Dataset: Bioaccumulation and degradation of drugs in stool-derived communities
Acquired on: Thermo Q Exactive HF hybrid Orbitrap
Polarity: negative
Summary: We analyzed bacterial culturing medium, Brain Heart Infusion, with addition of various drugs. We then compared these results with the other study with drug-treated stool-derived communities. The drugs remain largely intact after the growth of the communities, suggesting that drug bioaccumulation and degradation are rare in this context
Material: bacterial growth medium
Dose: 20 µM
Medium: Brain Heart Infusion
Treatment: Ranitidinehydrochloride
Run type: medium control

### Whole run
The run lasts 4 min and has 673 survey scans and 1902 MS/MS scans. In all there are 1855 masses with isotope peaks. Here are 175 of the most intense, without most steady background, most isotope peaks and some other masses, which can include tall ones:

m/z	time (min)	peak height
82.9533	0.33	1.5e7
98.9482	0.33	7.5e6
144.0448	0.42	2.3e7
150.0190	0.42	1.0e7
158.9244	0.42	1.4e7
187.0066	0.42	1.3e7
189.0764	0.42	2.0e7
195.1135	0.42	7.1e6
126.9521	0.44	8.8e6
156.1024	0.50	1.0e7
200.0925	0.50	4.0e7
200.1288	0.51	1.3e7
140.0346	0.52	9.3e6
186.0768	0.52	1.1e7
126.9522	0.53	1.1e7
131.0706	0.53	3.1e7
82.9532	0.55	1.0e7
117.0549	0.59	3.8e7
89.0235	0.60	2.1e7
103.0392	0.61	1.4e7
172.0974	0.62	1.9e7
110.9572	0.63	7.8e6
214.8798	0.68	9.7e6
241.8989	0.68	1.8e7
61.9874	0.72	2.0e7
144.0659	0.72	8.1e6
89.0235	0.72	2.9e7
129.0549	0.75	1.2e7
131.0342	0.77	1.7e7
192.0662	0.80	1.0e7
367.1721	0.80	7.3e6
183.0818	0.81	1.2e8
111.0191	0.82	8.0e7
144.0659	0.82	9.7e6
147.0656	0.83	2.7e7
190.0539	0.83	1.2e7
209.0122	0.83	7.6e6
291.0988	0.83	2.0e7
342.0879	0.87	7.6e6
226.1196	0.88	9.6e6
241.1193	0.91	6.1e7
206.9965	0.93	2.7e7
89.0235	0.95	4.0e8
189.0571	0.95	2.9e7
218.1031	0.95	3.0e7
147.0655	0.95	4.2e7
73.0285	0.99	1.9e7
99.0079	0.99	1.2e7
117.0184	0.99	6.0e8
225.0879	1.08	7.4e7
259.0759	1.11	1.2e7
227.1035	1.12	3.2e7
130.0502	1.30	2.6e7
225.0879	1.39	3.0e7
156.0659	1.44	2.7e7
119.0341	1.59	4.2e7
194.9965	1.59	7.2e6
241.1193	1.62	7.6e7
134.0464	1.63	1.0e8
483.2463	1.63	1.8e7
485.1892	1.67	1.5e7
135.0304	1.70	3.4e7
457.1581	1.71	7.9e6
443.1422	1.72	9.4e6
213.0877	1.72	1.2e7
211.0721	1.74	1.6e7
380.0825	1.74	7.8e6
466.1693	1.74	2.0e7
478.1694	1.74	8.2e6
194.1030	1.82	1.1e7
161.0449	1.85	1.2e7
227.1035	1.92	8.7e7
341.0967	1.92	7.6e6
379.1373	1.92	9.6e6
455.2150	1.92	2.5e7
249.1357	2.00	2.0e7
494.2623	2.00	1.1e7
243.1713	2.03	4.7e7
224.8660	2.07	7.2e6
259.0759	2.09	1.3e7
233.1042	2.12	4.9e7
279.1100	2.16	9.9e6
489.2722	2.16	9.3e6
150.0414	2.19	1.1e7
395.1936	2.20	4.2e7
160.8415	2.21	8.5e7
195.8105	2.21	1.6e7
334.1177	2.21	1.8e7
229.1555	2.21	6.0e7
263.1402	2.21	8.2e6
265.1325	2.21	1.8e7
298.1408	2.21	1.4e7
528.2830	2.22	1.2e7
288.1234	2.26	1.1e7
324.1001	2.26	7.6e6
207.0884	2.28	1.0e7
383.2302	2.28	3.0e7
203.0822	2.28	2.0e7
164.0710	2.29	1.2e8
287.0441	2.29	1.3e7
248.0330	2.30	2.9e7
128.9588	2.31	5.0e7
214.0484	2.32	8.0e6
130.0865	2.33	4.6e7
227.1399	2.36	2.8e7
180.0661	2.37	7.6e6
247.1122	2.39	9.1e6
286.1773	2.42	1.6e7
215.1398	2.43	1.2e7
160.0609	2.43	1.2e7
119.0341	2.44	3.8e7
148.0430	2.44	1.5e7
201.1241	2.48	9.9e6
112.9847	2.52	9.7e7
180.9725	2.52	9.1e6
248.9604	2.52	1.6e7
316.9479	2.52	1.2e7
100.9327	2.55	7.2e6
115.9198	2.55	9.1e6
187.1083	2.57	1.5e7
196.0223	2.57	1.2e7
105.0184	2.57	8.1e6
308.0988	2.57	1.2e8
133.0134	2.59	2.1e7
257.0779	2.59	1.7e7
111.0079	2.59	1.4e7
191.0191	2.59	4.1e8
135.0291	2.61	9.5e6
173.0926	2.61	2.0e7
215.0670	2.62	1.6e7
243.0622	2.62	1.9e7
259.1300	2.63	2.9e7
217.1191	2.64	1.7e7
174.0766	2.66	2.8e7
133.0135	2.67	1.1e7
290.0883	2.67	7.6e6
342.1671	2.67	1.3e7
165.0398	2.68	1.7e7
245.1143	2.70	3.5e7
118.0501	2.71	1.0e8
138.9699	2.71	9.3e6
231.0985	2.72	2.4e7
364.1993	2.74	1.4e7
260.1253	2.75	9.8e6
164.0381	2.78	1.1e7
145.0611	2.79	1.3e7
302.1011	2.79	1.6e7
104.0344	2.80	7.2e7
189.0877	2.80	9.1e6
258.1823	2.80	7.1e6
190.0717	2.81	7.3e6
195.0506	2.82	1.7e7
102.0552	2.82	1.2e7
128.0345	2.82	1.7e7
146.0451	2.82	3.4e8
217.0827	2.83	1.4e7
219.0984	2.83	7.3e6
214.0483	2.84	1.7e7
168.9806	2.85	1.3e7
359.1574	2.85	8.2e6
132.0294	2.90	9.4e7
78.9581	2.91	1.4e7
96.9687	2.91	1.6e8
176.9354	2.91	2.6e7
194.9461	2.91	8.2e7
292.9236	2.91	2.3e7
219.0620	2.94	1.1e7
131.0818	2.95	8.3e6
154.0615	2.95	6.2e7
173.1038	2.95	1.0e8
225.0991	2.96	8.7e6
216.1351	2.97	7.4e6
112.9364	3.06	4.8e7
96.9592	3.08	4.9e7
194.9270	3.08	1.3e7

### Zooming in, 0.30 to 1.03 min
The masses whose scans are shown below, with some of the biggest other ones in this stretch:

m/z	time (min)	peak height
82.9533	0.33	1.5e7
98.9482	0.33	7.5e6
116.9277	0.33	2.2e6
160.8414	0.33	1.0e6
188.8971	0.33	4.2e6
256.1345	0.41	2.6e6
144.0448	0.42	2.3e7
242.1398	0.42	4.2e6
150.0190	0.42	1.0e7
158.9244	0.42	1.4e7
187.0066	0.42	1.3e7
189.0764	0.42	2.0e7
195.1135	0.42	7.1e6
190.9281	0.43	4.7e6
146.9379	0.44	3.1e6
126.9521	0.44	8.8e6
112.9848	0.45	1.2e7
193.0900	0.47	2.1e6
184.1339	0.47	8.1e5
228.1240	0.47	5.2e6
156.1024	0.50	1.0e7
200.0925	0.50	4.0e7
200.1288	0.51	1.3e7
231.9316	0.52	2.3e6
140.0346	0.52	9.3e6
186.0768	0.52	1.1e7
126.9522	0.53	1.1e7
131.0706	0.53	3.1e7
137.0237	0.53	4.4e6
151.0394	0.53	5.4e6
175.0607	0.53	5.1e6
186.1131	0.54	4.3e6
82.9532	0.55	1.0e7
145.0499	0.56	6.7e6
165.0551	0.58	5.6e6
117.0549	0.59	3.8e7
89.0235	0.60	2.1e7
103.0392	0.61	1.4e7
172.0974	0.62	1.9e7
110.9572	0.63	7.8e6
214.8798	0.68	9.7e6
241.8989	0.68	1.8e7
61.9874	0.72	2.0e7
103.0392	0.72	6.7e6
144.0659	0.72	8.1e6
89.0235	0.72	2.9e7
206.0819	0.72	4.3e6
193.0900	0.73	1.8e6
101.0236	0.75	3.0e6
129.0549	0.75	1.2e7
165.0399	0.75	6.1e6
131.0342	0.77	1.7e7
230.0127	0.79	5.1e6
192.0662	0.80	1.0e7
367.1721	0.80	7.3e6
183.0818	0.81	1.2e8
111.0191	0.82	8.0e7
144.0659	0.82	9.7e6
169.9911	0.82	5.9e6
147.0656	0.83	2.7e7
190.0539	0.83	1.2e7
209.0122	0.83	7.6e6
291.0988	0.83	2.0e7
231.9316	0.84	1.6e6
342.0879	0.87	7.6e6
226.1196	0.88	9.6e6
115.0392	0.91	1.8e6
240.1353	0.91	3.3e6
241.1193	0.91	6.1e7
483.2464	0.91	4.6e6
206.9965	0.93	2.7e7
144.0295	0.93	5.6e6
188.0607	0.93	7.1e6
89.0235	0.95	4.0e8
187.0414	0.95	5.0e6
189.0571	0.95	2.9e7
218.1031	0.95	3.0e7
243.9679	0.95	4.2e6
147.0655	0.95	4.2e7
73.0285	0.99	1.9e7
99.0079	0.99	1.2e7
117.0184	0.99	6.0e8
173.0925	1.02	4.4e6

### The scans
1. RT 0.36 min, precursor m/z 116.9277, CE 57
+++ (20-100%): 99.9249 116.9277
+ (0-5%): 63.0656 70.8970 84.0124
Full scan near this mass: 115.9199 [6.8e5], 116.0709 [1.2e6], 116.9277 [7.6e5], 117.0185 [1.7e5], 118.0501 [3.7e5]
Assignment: Likely inorganic or metal-containing ion.

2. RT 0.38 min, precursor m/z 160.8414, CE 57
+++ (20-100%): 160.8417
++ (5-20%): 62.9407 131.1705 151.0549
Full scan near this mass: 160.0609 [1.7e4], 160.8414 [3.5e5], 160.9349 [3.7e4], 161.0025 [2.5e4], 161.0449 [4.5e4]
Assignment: Likely inorganic or metal-containing ion. A better scan would help confirm this.

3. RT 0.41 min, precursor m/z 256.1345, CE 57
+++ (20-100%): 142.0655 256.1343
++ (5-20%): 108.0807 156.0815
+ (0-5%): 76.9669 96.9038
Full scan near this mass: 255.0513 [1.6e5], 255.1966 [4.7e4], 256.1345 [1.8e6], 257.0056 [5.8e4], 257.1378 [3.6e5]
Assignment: Best ion formula, uncertain: C16H18NO2-.
Fragment ions: 256.1343 C16H18NO2- (precursor); 156.0815 C11H10N- (C5H8O2 lost); 142.0655 C10H8N- (C6H10O2 lost); 108.0807 C7H10N- (C9H8O2 lost)

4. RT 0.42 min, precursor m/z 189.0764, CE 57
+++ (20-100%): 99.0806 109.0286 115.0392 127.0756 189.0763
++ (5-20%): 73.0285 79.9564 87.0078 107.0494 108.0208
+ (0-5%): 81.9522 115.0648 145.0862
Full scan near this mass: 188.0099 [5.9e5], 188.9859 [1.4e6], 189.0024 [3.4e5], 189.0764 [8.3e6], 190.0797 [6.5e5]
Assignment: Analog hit: 2-Isopropylmalic acid | CC(C)C(O)(CC(=O)O)C(=O)O | [M-H]- | delta +14.0157 | +CH2. That gives C8H14O5 ([M-H]-). The formula is firmer than the structure.
Fragment ions: 189.0763 C8H13O5- (precursor); 145.0862 C7H13O3- (CO2 lost); 127.0756 C7H11O2- (CH2O3 lost); 115.0392 C5H7O3- (C3H6O2 lost); 99.0806 C6H11O- (C2H2O4 lost); 73.0285 C3H5O2- (C5H8O3 lost)

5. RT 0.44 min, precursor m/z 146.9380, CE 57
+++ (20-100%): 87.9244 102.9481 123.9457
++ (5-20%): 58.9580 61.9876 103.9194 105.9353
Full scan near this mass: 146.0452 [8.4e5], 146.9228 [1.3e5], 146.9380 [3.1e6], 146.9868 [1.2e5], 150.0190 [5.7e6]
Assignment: Likely inorganic or metal-containing ion.

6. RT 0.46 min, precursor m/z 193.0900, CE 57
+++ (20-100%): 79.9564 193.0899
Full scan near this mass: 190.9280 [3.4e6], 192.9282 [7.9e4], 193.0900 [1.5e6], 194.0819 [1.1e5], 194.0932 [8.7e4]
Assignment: [M-H]- of C8H18O3S; best candidate, uncertain: octane-1-sulfonic acid, CCCCCCCCS(=O)(=O)O.
Ranked candidates for C8H18O3S [M-H]-: octane-1-sulfonic acid, CCCCCCCCS(=O)(=O)O (0.52); none of these (0.48)

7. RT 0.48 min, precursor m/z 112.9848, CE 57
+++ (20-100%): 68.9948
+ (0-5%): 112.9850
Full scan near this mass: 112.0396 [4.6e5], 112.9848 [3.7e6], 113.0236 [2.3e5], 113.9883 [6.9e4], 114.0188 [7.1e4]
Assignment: [M-H]- of C2HF3O2; best candidate, uncertain: Trifluoroacetic acid, O=C(O)C(F)(F)F.
Fragment ions: 112.9850 C2F3O2- (precursor); 68.9948 CF3- (CO2 lost)
Ranked candidates for C2HF3O2 [M-H]-: Trifluoroacetic acid, O=C(O)C(F)(F)F (0.60); none of these (0.40)

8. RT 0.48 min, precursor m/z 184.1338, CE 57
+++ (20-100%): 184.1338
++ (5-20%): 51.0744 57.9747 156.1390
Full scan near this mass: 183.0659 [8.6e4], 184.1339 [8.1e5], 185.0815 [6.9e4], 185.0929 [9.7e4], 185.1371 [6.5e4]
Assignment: Best ion formula, uncertain: C10H18NO2-.

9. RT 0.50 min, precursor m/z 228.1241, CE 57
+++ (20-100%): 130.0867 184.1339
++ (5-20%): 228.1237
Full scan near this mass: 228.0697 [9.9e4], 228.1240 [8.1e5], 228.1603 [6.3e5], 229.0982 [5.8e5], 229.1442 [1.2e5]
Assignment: Best ion formula, uncertain: C11H18NO4-.
Fragment ions: 228.1237 C11H18NO4- (precursor); 184.1339 C10H18NO2- (CO2 lost); 130.0867 C6H12NO2- (C5H6O2 lost)

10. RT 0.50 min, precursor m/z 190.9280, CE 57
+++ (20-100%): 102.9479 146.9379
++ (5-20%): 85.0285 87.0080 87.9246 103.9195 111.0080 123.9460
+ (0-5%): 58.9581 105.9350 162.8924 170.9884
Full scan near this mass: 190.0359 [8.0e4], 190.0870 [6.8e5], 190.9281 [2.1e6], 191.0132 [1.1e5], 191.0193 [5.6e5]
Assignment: Likely inorganic or metal-containing ion.

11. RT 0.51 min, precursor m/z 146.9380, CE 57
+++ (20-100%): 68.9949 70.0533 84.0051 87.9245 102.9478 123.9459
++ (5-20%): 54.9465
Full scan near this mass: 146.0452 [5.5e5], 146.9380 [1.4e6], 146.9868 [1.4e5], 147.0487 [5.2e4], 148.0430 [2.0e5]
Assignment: Probably not a sample metabolite as such: iron adduct ion, FeC2H3O4-.

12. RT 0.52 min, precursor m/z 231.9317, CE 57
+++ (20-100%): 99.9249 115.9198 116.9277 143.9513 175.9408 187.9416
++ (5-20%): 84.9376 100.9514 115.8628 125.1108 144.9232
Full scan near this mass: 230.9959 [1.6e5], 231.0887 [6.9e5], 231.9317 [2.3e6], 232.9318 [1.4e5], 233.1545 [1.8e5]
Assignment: Likely inorganic or metal-containing ion.

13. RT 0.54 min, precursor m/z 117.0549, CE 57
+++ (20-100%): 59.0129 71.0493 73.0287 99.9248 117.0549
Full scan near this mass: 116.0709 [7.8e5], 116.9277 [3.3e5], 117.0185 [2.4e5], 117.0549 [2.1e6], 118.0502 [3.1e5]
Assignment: Composition C5H9O3-; not identified further.
Fragment ions: 117.0549 C5H9O3- (precursor); 73.0287 C3H5O2- (C2H4O lost); 71.0493 C4H7O- (CH2O2 lost); 59.0129 C2H3O2- (C3H6O lost)

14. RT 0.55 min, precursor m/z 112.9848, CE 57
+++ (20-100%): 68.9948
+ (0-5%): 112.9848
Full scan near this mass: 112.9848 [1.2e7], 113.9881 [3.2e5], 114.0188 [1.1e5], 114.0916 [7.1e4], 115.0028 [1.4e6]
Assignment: Likely Trifluoroacetic acid, O=C(O)C(F)(F)F (C2HF3O2, [M-H]-). A better scan would help confirm this.
Fragment ions: 112.9848 C2F3O2- (precursor); 68.9948 CF3- (CO2 lost)
Ranked candidates for C2HF3O2 [M-H]-: Trifluoroacetic acid, O=C(O)C(F)(F)F (0.78); none of these (0.22)

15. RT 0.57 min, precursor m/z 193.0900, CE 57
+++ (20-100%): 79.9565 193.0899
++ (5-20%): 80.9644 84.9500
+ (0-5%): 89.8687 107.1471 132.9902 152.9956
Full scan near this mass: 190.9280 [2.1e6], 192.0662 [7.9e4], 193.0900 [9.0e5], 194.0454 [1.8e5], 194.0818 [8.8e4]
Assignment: [M-H]- of C8H18O3S; best candidate, uncertain: octane-1-sulfonic acid, CCCCCCCCS(=O)(=O)O.
Fragment ions: 193.0899 C8H17O3S- (precursor); 80.9644 HO3S- (C8H16 lost)
Ranked candidates for C8H18O3S [M-H]-: octane-1-sulfonic acid, CCCCCCCCS(=O)(=O)O (0.52); none of these (0.48)

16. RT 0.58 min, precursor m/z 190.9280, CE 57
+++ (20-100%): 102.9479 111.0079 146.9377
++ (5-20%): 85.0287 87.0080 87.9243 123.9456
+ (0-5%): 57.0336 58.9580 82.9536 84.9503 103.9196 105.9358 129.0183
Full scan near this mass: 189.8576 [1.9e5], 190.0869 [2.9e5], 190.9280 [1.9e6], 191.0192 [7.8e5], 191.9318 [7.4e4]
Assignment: Likely inorganic or metal-containing ion.

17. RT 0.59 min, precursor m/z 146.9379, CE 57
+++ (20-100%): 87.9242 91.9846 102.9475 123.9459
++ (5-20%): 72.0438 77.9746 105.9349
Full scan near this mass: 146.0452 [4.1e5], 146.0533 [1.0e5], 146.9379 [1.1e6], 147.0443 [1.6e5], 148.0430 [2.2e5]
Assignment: Probably not a sample metabolite as such: iron adduct ion, FeC2H3O4-.

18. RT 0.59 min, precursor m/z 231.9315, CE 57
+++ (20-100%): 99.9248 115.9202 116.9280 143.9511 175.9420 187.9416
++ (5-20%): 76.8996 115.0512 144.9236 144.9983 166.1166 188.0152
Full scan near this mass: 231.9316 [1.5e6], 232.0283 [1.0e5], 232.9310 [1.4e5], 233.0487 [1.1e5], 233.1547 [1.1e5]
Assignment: Likely inorganic or metal-containing ion.

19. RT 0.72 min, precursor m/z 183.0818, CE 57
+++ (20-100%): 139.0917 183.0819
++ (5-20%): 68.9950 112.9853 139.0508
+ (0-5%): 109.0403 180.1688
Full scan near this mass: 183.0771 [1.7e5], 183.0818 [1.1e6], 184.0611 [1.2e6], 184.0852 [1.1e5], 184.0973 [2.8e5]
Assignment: Candidate ion formulas, none certain: C10H12FO2- 0.97. The first would be C10H13FO2 as [M-H]-. Precursor loses CO2 to 139.0917.

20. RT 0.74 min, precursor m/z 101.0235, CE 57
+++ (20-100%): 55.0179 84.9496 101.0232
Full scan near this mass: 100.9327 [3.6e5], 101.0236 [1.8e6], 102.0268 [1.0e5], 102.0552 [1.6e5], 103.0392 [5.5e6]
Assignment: Best ion formula, uncertain: C4H5O3-. A better scan would help confirm this.
Fragment ions: 101.0232 C4H5O3- (precursor); 55.0179 C3H3O- (CH2O2 lost)

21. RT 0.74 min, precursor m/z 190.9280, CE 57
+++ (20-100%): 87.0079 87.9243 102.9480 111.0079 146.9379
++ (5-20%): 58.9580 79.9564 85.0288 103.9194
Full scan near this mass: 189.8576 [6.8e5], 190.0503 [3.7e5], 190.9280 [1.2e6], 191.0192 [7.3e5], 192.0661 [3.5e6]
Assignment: Likely inorganic or metal-containing ion.

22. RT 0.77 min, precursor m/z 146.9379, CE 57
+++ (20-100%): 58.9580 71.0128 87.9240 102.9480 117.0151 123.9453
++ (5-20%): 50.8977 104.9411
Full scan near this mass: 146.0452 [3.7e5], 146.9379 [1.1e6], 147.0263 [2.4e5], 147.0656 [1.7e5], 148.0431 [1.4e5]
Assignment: Likely inorganic or metal-containing ion.

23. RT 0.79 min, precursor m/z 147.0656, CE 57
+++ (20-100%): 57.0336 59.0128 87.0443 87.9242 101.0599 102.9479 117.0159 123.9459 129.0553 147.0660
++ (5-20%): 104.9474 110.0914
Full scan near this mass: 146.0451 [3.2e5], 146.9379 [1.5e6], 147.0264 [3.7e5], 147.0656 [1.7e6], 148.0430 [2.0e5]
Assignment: Composition C6H11O4-; not identified further. The spectrum may be mixed.

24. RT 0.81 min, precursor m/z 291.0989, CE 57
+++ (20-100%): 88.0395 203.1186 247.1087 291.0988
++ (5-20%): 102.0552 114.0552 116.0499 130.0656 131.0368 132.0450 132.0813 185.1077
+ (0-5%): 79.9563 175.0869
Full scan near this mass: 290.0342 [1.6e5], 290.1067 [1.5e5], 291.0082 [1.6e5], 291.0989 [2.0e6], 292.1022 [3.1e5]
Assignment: Best ion formula, uncertain: C14H15N2O5-.
Fragment ions: 291.0988 C14H15N2O5- (precursor); 247.1087 C13H15N2O3- (CO2 lost); 203.1186 C12H15N2O- (C2O4 lost); 185.1077 C12H13N2- (C2H2O5 lost); 175.0869 C10H11N2O- (C4H4O4 lost); 132.0813 C9H10N- (C5H5NO5 lost); 132.0450 C8H6NO- (C6H9NO4 lost); 130.0656 C9H8N- (C5H7NO5 lost); 116.0499 C8H6N- (C6H9NO5 lost); 114.0552 C5H8NO2- (C9H7NO3 lost); 102.0552 C4H8NO2- (C10H7NO3 lost); 88.0395 C3H6NO2-

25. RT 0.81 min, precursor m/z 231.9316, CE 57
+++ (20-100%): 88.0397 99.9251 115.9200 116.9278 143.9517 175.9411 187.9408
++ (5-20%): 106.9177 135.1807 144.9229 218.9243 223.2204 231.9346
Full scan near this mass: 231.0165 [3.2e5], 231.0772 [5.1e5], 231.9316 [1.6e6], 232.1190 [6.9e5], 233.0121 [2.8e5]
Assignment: Likely inorganic or metal-containing ion.

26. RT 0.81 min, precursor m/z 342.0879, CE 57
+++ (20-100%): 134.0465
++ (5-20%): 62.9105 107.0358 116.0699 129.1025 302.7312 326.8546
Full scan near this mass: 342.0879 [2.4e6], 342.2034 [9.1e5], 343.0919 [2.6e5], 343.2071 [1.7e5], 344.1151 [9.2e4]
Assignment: Best ion formula, uncertain: C12H16N5O5S-.
Fragment ions: 134.0465 C5H4N5-; 129.1025 C6H13N2O-; 116.0699 C5H10NO2-; 107.0358 C4H3N4-

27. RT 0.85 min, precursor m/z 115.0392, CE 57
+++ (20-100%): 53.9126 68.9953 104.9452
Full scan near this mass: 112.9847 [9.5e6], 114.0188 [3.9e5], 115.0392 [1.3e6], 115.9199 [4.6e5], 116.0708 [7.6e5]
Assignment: Composition C5H7O3-; not identified further. A better scan would help confirm this. Some main peaks are unassigned, so the spectrum may be mixed.

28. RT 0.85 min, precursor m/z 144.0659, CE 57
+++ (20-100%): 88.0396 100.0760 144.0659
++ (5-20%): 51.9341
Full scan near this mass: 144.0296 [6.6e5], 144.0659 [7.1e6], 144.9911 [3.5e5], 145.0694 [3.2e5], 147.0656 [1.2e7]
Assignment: Ion C6H10NO3-, likely [M-H]- of C6H11NO3; structure open.
Fragment ions: 144.0659 C6H10NO3- (precursor); 100.0760 C5H10NO- (CO2 lost); 88.0396 C3H6NO2- (C3H4O lost)
Ranked candidates for C6H11NO3 [M-H]-: N-Propionylalanine, CCC(=O)NC(C)C(=O)O (0.26); 3,4-dihydroxy-3,5-dimethylpyrrolidin-2-one, CC1NC(=O)C(C)(O)C1O (0.05); none of these (0.69)

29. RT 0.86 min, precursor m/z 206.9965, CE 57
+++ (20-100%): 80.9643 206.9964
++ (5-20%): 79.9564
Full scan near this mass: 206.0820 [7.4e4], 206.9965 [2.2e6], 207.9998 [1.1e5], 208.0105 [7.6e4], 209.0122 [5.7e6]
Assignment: Ion C6H7O6S-, likely [M-H]- of C6H8O6S; structure open.
Fragment ions: 206.9964 C6H7O6S- (precursor); 80.9643 HO3S- (C6H6O3 lost)
Ranked candidates for C6H8O6S [M-H]-: furaneol sulfate, CC1=C(OS(=O)(=O)O)C(=O)C(C)O1 (0.08); 2-(2,5-dioxooxolan-3-yl)ethanesulfonic acid, O=C1CC(CCS(=O)(=O)O)C(=O)O1 (0.04); 2,7-dioxooxepane-4-sulfonic acid, O=C1CCC(S(=O)(=O)O)CC(=O)O1 (0.03); none of these (0.85)

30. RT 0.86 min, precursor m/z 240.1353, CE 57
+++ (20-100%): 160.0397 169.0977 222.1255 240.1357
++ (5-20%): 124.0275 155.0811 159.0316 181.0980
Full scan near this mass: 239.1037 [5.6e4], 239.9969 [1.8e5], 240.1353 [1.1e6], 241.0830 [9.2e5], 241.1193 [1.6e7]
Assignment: Composition C11H18N3O3-; not identified further.

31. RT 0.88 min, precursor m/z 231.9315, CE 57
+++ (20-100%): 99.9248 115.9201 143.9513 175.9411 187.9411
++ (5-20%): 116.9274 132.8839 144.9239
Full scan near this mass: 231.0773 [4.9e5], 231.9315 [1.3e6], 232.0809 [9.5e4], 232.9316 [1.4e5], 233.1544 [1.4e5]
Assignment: Likely inorganic or metal-containing ion.

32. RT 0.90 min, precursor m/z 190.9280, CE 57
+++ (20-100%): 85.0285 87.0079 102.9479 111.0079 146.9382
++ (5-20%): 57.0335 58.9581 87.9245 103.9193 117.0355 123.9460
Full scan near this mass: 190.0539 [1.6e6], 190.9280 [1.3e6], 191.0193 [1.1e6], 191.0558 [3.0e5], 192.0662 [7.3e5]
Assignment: Likely inorganic or metal-containing ion. The spectrum may be mixed.

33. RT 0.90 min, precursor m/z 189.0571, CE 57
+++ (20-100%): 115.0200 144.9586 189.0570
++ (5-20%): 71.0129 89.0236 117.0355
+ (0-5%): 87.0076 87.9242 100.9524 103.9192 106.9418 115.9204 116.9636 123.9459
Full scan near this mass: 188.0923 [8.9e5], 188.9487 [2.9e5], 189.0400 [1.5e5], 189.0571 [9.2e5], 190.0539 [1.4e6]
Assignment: Unknown.

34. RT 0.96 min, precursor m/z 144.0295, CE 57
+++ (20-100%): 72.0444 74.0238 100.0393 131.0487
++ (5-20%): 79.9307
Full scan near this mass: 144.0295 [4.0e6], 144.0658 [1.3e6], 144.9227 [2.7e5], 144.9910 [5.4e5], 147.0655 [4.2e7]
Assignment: Ion C5H6NO4-, likely [M-H]- of C5H7NO4; structure open.
Fragment ions: 100.0393 C4H6NO2- (CO2 lost); 74.0238 C2H4NO2- (C3H2O2 lost); 72.0444 C3H6NO- (C2O3 lost)
Ranked candidates for C5H7NO4 [M-H]-: 2-(5-oxo-1,2-oxazolidin-2-yl)acetic acid, O=C(O)CN1CCC(=O)O1 (0.07); 4-oxoglutaramic acid, NC(=O)C(=O)CCC(=O)O (0.07); CNC1C(=O)OC1C(=O)O (in silico) (0.03); azetidine-2,3-dicarboxylic acid, O=C(O)C1CNC1C(=O)O (0.03); none of these (0.80)

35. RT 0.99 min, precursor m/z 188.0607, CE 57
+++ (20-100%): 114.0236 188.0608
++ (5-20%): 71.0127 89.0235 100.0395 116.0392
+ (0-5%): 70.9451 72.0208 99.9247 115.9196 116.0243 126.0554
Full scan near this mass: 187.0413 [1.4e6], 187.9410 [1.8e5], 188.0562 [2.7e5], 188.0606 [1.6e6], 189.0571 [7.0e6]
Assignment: Unassigned.

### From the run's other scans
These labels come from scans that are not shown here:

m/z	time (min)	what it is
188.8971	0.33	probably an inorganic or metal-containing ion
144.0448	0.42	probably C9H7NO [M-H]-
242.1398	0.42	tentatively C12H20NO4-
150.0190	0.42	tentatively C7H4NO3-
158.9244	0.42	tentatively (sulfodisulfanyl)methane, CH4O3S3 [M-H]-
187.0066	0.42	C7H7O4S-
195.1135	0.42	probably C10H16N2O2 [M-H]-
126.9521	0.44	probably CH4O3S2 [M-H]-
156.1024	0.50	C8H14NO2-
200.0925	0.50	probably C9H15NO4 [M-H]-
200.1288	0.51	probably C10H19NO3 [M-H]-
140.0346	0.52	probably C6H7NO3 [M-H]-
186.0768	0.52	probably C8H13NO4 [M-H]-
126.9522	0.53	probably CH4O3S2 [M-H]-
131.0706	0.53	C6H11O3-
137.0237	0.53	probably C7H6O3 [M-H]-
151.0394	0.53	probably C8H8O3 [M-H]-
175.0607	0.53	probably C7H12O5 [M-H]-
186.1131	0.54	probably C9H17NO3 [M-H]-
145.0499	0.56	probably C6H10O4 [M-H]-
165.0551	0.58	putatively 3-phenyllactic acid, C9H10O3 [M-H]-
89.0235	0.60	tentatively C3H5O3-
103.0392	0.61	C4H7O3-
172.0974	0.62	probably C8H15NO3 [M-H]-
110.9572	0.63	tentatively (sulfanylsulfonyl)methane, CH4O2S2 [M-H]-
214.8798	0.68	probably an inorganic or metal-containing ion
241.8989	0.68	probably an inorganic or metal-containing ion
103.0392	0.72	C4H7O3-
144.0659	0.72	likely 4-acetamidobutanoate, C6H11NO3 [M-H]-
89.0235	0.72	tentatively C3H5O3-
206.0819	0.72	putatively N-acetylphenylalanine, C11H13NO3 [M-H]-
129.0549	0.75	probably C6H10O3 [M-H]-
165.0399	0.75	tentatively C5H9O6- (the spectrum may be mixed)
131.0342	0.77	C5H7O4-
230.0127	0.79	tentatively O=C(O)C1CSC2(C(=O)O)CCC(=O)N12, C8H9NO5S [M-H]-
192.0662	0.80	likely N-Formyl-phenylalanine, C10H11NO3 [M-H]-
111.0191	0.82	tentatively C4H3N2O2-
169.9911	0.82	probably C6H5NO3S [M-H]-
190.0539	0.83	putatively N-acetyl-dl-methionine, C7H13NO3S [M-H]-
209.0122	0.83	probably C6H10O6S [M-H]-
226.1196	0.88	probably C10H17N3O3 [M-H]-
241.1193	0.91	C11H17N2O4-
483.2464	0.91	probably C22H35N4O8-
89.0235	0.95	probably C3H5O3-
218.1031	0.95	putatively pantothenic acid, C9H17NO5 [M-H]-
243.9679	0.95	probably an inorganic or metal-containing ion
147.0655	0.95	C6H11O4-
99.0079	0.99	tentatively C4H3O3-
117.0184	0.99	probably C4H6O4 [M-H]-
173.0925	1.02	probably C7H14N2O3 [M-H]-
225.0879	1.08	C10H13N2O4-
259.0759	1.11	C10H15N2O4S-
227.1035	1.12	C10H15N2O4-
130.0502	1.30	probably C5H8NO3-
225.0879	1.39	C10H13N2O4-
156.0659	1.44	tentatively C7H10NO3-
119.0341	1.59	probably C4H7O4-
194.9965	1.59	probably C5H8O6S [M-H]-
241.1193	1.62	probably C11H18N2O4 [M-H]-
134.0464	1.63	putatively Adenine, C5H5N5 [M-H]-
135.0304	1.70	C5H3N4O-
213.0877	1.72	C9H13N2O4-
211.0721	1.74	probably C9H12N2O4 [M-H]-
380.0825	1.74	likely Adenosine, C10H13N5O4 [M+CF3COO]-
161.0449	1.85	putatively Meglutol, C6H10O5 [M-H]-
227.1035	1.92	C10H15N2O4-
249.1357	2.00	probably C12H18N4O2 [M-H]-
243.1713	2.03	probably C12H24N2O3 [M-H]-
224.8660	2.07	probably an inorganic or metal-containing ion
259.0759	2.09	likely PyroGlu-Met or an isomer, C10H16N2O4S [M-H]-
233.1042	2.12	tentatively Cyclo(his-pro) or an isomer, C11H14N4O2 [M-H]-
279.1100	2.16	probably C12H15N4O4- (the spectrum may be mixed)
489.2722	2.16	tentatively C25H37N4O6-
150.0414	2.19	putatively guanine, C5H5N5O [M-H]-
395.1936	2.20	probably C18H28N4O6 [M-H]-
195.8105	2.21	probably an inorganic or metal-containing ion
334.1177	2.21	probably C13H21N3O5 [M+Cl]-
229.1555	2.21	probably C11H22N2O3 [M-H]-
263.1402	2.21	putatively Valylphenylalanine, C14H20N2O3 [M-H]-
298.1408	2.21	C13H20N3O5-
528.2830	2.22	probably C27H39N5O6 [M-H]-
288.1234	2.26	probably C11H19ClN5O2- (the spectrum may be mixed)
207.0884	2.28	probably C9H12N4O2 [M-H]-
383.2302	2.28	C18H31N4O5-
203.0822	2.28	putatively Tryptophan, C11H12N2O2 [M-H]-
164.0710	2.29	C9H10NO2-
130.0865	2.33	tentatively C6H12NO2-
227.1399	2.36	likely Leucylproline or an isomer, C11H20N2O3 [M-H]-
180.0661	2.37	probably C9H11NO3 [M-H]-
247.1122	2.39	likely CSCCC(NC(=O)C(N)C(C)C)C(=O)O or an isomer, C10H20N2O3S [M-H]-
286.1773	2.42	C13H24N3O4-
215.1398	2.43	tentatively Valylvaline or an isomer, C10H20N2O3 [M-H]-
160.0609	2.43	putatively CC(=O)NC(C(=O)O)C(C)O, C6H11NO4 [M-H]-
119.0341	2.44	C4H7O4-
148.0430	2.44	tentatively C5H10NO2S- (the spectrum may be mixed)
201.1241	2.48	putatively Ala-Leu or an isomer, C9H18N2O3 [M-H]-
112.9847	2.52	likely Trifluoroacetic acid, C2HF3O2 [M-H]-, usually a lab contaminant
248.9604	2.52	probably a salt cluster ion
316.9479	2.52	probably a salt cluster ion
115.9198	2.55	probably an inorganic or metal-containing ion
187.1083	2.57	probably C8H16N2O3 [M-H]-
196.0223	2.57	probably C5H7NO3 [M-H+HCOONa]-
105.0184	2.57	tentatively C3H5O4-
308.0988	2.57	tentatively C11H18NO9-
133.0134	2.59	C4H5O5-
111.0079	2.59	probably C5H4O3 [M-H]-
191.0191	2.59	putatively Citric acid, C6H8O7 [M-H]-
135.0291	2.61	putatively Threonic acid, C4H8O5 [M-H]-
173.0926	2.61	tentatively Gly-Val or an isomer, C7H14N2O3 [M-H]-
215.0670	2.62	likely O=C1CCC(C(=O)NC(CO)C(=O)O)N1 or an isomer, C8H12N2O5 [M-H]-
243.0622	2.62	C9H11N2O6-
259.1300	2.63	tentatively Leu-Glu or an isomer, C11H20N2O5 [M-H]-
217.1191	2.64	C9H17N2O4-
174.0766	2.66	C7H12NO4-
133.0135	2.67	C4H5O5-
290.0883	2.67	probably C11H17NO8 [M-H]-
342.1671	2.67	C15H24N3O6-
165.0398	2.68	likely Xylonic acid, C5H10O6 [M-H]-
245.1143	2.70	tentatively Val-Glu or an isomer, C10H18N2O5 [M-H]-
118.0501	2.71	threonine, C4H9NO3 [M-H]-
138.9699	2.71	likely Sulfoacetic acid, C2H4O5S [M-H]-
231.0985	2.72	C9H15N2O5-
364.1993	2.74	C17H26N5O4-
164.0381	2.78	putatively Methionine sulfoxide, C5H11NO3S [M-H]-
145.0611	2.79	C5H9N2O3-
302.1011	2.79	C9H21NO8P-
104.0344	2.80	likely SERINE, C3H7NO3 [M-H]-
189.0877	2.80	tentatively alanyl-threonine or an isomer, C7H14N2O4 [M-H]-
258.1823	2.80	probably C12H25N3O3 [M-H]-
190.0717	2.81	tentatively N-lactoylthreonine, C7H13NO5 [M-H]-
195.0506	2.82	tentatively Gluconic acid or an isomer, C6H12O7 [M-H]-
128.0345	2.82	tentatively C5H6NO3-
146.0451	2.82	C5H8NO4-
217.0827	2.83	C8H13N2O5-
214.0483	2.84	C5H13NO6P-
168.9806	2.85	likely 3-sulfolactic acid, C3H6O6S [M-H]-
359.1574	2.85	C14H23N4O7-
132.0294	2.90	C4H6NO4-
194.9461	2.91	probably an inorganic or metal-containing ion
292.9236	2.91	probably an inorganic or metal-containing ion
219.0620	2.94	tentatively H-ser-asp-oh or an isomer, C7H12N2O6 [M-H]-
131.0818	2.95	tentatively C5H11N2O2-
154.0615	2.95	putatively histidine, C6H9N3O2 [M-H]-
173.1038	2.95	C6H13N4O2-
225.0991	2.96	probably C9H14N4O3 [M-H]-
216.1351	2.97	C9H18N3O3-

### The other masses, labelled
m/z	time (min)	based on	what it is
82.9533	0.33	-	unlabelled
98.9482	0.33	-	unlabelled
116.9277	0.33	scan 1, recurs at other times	probably an inorganic or metal-containing ion (perhaps background, or a peak's tail)
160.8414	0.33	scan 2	probably an inorganic or metal-containing ion
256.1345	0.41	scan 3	tentatively C16H18NO2-
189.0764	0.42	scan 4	probably C8H14O5 [M-H]-
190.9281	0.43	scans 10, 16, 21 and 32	probably an inorganic or metal-containing ion
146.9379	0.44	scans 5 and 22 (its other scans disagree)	probably an inorganic or metal-containing ion
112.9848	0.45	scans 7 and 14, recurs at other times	likely Trifluoroacetic acid, C2HF3O2 [M-H]-, usually a lab contaminant (perhaps background, or a peak's tail)
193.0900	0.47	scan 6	tentatively octane-1-sulfonic acid, C8H18O3S [M-H]-, usually a lab contaminant
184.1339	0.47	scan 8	tentatively C10H18NO2-
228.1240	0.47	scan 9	tentatively C11H18NO4-
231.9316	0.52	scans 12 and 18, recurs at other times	probably an inorganic or metal-containing ion (perhaps background, or a peak's tail)
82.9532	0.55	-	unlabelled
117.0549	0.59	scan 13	C5H9O3-
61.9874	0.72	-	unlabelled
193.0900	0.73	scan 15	tentatively octane-1-sulfonic acid, C8H18O3S [M-H]-, usually a lab contaminant
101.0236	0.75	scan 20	tentatively C4H5O3-
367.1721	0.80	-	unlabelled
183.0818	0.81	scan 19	unlabelled
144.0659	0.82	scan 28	probably C6H11NO3 [M-H]-
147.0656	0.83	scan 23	probably C6H11O4- (the spectrum may be mixed)
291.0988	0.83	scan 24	tentatively C14H15N2O5-
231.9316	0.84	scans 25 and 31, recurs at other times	probably an inorganic or metal-containing ion (perhaps background, or a peak's tail)
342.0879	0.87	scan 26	tentatively C12H16N5O5S-
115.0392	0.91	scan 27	probably C5H7O3- (the spectrum may be mixed)
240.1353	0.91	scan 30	probably C11H18N3O3-
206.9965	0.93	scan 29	probably C6H8O6S [M-H]-
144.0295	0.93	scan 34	probably C5H7NO4 [M-H]-
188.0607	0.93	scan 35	unlabelled
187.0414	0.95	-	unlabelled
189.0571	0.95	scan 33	unlabelled
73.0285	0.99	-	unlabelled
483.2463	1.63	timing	probably [2M-H]- of the molecule that gives 241.1193 (C11H18N2O4)
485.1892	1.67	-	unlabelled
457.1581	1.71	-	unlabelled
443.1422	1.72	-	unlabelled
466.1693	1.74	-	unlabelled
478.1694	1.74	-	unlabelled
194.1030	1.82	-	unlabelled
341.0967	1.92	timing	probably [M+CF3COO]- of the molecule that gives 227.1035 (C10H16N2O4)
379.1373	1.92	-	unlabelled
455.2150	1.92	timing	probably [2M-H]- of the molecule that gives 227.1035 (C10H16N2O4)
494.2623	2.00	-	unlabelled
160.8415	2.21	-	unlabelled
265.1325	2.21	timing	probably [M+Cl]- of the molecule that gives 229.1555 (C11H22N2O3)
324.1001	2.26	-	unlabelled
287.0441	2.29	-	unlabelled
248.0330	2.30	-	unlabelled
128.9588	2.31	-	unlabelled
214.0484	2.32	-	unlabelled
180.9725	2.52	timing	probably [M-H+HCOONa]- of the molecule that gives 112.9847 (likely Trifluoroacetic acid), usually a lab contaminant
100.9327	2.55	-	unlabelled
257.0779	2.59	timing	probably [2M-H]- of the molecule that gives 196.0223 (C5H7NO3)
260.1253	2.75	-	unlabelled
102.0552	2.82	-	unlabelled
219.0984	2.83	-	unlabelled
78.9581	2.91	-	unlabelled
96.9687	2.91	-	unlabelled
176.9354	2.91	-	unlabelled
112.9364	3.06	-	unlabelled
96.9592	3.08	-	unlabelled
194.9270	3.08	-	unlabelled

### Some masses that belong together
- At 1.62 min, 2 masses probably come from one molecule, C11H18N2O4: 241.1193 [M-H]- and 483.2463 [2M-H]-.
- At 1.92 min, 3 masses probably come from one molecule, C10H16N2O4: 227.1035 [M-H]-, 341.0967 [M+CF3COO]- and 455.2150 [2M-H]-.
- At 2.21 min, 2 masses probably come from one molecule, C11H22N2O3: 229.1555 [M-H]- and 265.1325 [M+Cl]-.
- At 2.52 min, 2 masses probably come from one molecule, likely Trifluoroacetic acid (C2HF3O2), usually a lab contaminant: 112.9847 [M-H]- and 180.9725 [M-H+HCOONa]-.
- At 2.57 min, 2 masses probably come from one molecule, C5H7NO3: 196.0223 [M-H+HCOONa]- and 257.0779 [2M-H]-.